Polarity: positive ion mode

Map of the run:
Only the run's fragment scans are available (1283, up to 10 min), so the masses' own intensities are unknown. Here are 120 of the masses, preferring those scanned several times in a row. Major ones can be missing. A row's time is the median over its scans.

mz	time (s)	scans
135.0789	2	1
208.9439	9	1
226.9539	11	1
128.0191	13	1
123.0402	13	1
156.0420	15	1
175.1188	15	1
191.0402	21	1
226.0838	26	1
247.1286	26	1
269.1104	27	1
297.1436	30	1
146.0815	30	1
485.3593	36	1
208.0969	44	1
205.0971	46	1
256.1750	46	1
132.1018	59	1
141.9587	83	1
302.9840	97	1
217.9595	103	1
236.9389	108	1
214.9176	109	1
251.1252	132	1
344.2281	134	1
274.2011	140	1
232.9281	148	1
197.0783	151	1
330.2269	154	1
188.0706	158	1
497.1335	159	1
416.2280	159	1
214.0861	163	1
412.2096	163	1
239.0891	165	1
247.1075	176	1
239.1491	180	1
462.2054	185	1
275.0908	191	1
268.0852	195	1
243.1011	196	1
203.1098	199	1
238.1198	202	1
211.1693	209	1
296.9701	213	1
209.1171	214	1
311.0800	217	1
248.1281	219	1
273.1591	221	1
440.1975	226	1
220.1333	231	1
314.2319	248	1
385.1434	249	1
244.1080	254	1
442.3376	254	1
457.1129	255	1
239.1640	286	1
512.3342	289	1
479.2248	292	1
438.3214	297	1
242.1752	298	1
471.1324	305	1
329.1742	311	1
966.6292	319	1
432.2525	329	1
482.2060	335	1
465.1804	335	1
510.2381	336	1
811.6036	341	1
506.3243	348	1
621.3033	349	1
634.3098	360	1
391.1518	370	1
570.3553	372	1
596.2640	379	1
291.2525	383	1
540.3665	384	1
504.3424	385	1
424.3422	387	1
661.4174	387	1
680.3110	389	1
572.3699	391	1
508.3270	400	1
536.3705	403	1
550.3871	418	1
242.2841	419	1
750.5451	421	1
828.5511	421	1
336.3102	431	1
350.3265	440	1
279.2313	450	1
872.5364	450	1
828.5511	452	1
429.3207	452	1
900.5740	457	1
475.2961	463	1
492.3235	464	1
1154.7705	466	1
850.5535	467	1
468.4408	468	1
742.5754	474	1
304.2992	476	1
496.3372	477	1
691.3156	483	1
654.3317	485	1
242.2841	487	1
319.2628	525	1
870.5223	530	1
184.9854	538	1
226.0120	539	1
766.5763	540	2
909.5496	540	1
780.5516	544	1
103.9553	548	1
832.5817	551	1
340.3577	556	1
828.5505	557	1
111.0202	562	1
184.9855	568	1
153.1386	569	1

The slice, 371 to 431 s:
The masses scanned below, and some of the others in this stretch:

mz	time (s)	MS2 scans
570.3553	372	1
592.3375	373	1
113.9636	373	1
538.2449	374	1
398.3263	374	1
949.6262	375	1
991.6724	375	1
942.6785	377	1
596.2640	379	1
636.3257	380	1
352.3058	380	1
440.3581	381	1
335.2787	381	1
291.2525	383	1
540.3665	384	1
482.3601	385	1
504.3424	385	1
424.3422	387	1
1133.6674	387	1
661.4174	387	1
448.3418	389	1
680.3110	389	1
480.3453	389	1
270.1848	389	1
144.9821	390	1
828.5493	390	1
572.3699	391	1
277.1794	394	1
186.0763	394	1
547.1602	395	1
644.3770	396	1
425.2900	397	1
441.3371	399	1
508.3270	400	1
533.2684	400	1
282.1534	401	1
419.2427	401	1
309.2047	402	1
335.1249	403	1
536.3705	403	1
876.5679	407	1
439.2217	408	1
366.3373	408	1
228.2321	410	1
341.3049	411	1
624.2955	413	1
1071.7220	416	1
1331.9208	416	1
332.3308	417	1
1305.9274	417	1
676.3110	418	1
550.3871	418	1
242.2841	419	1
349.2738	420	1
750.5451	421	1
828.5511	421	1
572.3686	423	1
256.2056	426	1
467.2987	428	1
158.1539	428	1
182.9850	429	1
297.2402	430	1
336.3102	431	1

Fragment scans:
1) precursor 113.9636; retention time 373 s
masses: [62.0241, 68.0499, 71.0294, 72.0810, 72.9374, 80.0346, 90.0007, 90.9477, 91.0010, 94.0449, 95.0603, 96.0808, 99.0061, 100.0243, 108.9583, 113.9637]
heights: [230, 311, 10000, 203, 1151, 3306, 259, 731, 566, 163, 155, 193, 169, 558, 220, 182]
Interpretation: Probably not a sample metabolite as such: iron adduct ion, FeC2H4NO+. This scan alone may not settle the call.

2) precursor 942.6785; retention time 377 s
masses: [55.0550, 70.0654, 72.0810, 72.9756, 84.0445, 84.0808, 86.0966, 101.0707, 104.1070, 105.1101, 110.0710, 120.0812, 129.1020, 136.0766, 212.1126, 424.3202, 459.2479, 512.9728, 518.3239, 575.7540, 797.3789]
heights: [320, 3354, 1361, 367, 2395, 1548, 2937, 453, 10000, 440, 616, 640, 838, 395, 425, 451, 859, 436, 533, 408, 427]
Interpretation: Fragments with one fitting formula: 120.0812 C8H10N+, 110.0710 C5H8N3+, 104.1070 C5H14NO+, 86.0966 C5H12N+, 84.0808 C5H10N+, 84.0445 C4H6NO+, 72.0810 C4H10N+, 70.0654 C4H8N+. Often a marker: 104.1070 (choline), 86.0966 (leucine or isoleucine immonium), 84.0808 (lysine or pipecolate immonium); isomers are possible.

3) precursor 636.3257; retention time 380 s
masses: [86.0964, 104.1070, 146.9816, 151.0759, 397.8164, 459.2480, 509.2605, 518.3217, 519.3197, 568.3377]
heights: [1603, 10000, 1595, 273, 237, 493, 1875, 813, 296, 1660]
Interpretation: Fragments with one fitting formula: 104.1070 C5H14NO+, 86.0964 C5H12N+. Often a marker: 104.1070 (choline), 86.0964 (leucine or isoleucine immonium); isomers are possible.

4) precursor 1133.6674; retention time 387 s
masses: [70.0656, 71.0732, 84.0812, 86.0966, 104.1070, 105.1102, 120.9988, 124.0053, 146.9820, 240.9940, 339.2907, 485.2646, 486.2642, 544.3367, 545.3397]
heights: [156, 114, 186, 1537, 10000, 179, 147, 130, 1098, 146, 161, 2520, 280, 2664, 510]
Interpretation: Fragments with one fitting formula: 104.1070 C5H14NO+, 86.0966 C5H12N+. Often a marker: 104.1070 (choline), 86.0966 (leucine or isoleucine immonium); isomers are possible.

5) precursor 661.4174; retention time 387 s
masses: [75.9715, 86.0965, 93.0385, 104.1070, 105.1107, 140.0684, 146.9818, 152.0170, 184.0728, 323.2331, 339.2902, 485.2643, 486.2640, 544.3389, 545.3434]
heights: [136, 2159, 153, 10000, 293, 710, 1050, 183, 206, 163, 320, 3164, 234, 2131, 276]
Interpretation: Best ion formula, uncertain: C31H63N2NaO9P+. Another ion of the same compound would help confirm this.
Peak formulas, by exact mass:
  m/z 86.0965 C5H12N+
  m/z 104.1070 C5H14NO+
  m/z 140.0684 C5H11NNaO2+
  m/z 146.9818 C2H5NaO4P+

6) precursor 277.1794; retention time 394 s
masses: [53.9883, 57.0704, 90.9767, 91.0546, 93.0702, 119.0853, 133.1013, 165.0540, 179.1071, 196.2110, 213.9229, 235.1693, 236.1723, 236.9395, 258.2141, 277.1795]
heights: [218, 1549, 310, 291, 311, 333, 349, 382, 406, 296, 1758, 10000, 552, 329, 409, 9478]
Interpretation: C17H25O3+; most likely C17H24O3 as [M+H]+. No structure assigned.
Peak formulas, by exact mass:
  m/z 57.0704 C4H9+
  m/z 179.1071 C11H15O2+ (loss of C6H10O)
  m/z 235.1693 C15H23O2+ (loss of C2H2O)
  m/z 277.1795 C17H25O3+ (precursor)
Possible structures for C17H24O3 [M+H]+ (probability):
  (2,6-ditert-butyl-4-formylphenyl) acetate, CC(=O)Oc1c(C(C)(C)C)cc(C=O)cc1C(C)(C)C (28%)
  (2,4-ditert-butyl-6-formylphenyl) acetate, CC(=O)Oc1c(C=O)cc(C(C)(C)C)cc1C(C)(C)C (5%)
  (3,6-ditert-butyl-2-formylphenyl) acetate, CC(=O)Oc1c(C(C)(C)C)ccc(C(C)(C)C)c1C=O (3%)
  CC(=O)OC=C1C=C(C(C)(C)C)C(=O)C(C(C)(C)C)=C1 (3%)
  none of these (61%)

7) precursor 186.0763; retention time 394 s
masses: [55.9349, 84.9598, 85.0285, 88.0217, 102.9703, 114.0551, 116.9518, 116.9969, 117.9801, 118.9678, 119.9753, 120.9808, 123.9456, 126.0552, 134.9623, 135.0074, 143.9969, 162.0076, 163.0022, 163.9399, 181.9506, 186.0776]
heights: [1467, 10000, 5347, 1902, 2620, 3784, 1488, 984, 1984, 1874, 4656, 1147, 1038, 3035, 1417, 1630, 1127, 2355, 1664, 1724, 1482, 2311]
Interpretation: Best ion formula, uncertain: C8H12NO4+. Another ion of the same compound would help confirm this. Some main peaks are unassigned, so the spectrum may be mixed.

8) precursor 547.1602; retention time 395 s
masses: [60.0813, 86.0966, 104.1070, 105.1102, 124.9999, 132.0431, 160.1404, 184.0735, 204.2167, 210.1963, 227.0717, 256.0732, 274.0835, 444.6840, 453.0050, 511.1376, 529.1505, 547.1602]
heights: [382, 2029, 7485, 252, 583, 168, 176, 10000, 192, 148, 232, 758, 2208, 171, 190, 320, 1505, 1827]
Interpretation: Mass differences fit H2O to 529.1505. Fragments with one fitting formula: 104.1070 C5H14NO+, 86.0966 C5H12N+. Often a marker: 104.1070 (choline); isomers are possible.

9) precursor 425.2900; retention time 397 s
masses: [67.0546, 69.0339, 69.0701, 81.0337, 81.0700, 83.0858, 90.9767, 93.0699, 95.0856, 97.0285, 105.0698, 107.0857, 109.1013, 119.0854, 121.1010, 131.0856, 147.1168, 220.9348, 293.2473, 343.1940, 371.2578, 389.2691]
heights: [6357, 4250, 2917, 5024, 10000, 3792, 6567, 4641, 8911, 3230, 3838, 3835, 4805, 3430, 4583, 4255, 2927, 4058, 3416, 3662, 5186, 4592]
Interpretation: Mass differences fit 2 H2O to 389.2691, 3 H2O to 371.2578, C5H8O4 to 293.2473. Fragments with one fitting formula: 147.1168 C11H15+, 131.0856 C10H11+, 121.1010 C9H13+, 119.0854 C9H11+, 109.1013 C8H13+, 107.0857 C8H11+, 105.0698 C8H9+, 97.0285 C5H5O2+, 95.0856 C7H11+, 93.0699 C7H9+, 83.0858 C6H11+, 81.0700 C6H9+, 81.0337 C5H5O+, 69.0701 C5H9+, 69.0339 C4H5O+, 67.0546 C5H7+.

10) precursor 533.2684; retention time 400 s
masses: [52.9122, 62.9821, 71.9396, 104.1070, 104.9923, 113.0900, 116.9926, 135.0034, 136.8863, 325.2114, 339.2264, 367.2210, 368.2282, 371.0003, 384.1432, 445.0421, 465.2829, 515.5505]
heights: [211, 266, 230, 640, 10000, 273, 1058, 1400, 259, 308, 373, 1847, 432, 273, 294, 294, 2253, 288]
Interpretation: Fragments with one fitting formula: 104.1070 C5H14NO+. Formula candidates: C27H42N4O3PS+ 0.15.

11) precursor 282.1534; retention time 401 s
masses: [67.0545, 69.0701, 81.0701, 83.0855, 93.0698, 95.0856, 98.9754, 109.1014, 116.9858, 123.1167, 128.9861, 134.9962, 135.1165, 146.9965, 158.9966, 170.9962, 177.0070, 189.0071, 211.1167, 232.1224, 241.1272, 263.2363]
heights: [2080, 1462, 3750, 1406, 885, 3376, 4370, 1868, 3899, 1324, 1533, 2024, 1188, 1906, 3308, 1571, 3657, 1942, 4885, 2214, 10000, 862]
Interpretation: Fragments with one fitting formula: 135.1165 C10H15+, 123.1167 C9H15+, 109.1014 C8H13+, 95.0856 C7H11+, 93.0698 C7H9+, 83.0855 C6H11+, 81.0701 C6H9+, 69.0701 C5H9+, 67.0545 C5H7+.

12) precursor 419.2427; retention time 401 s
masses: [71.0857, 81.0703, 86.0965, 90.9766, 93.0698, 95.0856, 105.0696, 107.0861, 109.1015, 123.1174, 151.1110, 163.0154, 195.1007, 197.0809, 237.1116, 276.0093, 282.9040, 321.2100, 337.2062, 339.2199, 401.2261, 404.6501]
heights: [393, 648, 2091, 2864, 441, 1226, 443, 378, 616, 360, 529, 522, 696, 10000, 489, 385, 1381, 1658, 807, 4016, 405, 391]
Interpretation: Fragments with one fitting formula: 109.1015 C8H13+, 95.0856 C7H11+, 86.0965 C5H12N+, 81.0703 C6H9+. Often a marker: 86.0965 (leucine or isoleucine immonium); isomers are possible.

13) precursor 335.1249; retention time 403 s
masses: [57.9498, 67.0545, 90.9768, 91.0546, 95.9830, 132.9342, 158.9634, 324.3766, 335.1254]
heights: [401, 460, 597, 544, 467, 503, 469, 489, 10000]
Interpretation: Best ion formula, uncertain: C19H20NaO4+. This scan alone may not settle the call.

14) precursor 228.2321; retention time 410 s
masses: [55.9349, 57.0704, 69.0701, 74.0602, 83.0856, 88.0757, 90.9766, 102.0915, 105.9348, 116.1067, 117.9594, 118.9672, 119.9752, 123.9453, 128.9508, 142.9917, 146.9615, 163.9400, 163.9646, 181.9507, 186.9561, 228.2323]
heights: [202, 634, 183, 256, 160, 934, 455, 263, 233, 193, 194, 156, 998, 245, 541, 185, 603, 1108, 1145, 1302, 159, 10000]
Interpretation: The ion is C14H30NO+.

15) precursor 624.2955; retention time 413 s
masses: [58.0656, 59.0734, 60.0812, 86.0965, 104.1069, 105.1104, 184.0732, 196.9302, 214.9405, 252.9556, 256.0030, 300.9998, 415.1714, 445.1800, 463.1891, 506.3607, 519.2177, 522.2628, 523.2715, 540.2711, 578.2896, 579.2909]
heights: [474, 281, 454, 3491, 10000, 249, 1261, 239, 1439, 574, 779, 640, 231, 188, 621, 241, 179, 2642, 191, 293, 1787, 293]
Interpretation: Mass differences fit CH2O2 to 578.2896. Fragments with one fitting formula: 104.1069 C5H14NO+, 86.0965 C5H12N+. Often a marker: 104.1069 (choline); isomers are possible.

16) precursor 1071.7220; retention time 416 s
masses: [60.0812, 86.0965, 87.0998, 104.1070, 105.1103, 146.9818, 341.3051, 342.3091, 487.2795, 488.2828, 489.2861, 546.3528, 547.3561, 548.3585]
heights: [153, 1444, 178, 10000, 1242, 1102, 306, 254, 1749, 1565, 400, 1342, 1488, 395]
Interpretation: Best ion formula, uncertain: C52H108N2NaO14P2+. The selected precursor is its M+2 isotope peak.

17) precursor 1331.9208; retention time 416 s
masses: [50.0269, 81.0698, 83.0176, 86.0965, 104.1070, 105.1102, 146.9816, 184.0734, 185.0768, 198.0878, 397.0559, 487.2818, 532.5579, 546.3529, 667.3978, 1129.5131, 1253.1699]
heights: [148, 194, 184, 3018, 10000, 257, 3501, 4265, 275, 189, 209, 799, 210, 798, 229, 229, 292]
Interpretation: Fragments with one fitting formula: 104.1070 C5H14NO+, 86.0965 C5H12N+. Often a marker: 104.1070 (choline); isomers are possible.

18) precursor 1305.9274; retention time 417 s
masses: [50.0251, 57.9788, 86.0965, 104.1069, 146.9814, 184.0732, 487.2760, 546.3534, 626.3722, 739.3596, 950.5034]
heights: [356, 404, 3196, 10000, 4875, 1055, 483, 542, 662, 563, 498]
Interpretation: Fragments with one fitting formula: 104.1069 C5H14NO+, 86.0965 C5H12N+. Often a marker: 104.1069 (choline); isomers are possible.

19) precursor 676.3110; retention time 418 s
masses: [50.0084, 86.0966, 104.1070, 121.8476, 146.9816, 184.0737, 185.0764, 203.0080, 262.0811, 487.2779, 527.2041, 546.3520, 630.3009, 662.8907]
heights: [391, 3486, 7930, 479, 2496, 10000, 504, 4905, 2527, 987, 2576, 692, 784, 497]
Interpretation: Fragments with one fitting formula: 104.1070 C5H14NO+, 86.0966 C5H12N+. Often a marker: 104.1070 (choline); isomers are possible.

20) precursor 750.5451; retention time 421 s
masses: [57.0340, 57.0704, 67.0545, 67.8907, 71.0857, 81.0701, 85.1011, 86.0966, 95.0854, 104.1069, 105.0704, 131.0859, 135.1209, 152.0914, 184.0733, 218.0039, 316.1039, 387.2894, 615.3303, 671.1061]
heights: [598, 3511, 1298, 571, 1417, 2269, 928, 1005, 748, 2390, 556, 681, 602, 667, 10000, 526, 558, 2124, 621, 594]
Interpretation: Best ion formula, uncertain: C43H77NO7P+. Class: Glycerophospholipids.
Peak formulas, by exact mass:
  m/z 57.0340 C3H5O+
  m/z 57.0704 C4H9+
  m/z 67.0545 C5H7+
  m/z 71.0857 C5H11+
  m/z 81.0701 C6H9+
  m/z 85.1011 C6H13+
  m/z 86.0966 C5H12N+
  m/z 95.0854 C7H11+
  m/z 104.1069 C5H14NO+
  m/z 105.0704 C8H9+
  m/z 131.0859 C10H11+
  m/z 152.0914 C5H14NO4+
  m/z 184.0733 C5H15NO4P+
  m/z 387.2894 C25H39O3+

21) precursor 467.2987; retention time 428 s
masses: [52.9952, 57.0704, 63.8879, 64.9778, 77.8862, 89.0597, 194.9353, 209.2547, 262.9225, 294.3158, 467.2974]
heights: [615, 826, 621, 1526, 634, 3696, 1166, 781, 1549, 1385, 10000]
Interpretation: Best ion formula, uncertain: C24H44NaO7+. Another ion of the same compound would help confirm this.

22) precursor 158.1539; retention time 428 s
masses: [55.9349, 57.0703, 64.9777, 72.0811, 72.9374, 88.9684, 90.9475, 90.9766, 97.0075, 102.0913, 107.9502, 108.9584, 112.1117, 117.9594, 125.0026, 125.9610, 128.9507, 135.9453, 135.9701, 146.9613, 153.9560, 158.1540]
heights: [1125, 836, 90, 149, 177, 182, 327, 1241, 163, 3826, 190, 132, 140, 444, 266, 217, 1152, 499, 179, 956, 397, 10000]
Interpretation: C9H20NO+; most likely C9H19NO as [M+H]+. No structure assigned.

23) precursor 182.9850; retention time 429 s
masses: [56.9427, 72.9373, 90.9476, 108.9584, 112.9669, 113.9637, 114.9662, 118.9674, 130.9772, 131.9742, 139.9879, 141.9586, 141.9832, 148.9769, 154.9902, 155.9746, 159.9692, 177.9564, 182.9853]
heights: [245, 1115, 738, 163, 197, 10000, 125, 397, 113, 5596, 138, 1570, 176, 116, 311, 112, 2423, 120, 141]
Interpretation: Reads as inorganic or metal-containing ion.

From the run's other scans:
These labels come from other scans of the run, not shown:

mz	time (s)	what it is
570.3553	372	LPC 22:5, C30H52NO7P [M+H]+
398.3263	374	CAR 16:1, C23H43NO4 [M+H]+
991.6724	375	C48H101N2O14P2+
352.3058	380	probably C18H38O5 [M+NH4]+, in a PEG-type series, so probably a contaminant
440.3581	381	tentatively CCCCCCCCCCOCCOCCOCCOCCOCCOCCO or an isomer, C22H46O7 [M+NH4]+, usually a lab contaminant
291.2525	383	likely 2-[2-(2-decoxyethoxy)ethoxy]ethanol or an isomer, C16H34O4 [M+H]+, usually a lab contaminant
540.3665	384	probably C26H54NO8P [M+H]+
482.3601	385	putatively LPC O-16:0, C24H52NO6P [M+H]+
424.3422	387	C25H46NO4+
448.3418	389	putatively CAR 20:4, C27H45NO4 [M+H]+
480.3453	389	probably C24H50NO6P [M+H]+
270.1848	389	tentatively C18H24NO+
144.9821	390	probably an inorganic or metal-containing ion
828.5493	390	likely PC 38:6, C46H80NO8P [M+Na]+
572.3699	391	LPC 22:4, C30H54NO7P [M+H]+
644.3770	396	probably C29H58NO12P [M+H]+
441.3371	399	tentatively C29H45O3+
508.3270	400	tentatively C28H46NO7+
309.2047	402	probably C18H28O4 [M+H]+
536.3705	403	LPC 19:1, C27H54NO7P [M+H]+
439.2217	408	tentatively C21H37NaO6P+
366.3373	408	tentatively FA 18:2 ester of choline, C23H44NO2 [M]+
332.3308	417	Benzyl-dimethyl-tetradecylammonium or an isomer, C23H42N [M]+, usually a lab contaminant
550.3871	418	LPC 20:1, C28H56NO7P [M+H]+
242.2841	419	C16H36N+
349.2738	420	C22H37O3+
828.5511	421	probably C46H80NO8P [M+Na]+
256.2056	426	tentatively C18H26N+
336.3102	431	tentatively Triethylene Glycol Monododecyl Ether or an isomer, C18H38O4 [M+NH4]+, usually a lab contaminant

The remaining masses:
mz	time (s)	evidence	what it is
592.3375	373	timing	probably [M+Na]+ of the molecule that gives 570.3553 (LPC 22:5)
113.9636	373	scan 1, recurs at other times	probably an iron adduct ion (perhaps background, or a peak's tail)
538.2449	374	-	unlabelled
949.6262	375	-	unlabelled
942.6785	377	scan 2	unlabelled
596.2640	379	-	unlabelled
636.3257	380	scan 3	unlabelled
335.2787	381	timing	probably [M+H]+ of the molecule that gives 352.3058 (C18H38O5), in a PEG-type series, so probably a contaminant
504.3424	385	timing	probably [M+Na]+ of the molecule that gives 482.3601 (putatively LPC O-16:0)
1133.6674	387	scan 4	unlabelled
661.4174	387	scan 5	tentatively C31H63N2NaO9P+
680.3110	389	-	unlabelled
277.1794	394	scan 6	probably C17H24O3 [M+H]+
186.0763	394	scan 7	tentatively C8H12NO4+ (the spectrum may be mixed)
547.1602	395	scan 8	unlabelled
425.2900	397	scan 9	unlabelled
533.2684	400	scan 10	unlabelled
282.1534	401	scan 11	unlabelled
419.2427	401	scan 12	unlabelled
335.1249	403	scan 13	tentatively C19H20NaO4+
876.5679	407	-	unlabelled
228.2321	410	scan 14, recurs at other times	probably C14H30NO+ (perhaps background, or a peak's tail)
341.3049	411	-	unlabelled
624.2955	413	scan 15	unlabelled
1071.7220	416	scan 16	perhaps an isotope peak of C52H108N2NaO14P2+
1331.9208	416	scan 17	unlabelled
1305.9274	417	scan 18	unlabelled
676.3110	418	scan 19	unlabelled
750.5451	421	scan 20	tentatively C43H77NO7P+
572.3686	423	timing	probably [M+Na]+ of the molecule that gives 550.3871 (LPC 20:1)
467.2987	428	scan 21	tentatively C24H44NaO7+
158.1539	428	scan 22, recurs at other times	probably C9H19NO [M+H]+ (perhaps background, or a peak's tail)
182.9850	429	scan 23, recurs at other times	probably an inorganic or metal-containing ion (perhaps background, or a peak's tail)
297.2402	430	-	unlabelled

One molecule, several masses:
- At 372 s, 2 masses probably come from one molecule, LPC 22:5 (C30H52NO7P): 570.3553 [M+H]+ and 592.3375 [M+Na]+.
- At 380 s, 2 masses probably come from one molecule, C18H38O5, in a PEG-type series, so probably a contaminant: 352.3058 [M+NH4]+ and 335.2787 [M+H]+.
- At 385 s, 2 masses probably come from one molecule, putatively LPC O-16:0 (C24H52NO6P): 482.3601 [M+H]+ and 504.3424 [M+Na]+.
- At 418 s, 2 masses probably come from one molecule, LPC 20:1 (C28H56NO7P): 550.3871 [M+H]+ and 572.3686 [M+Na]+.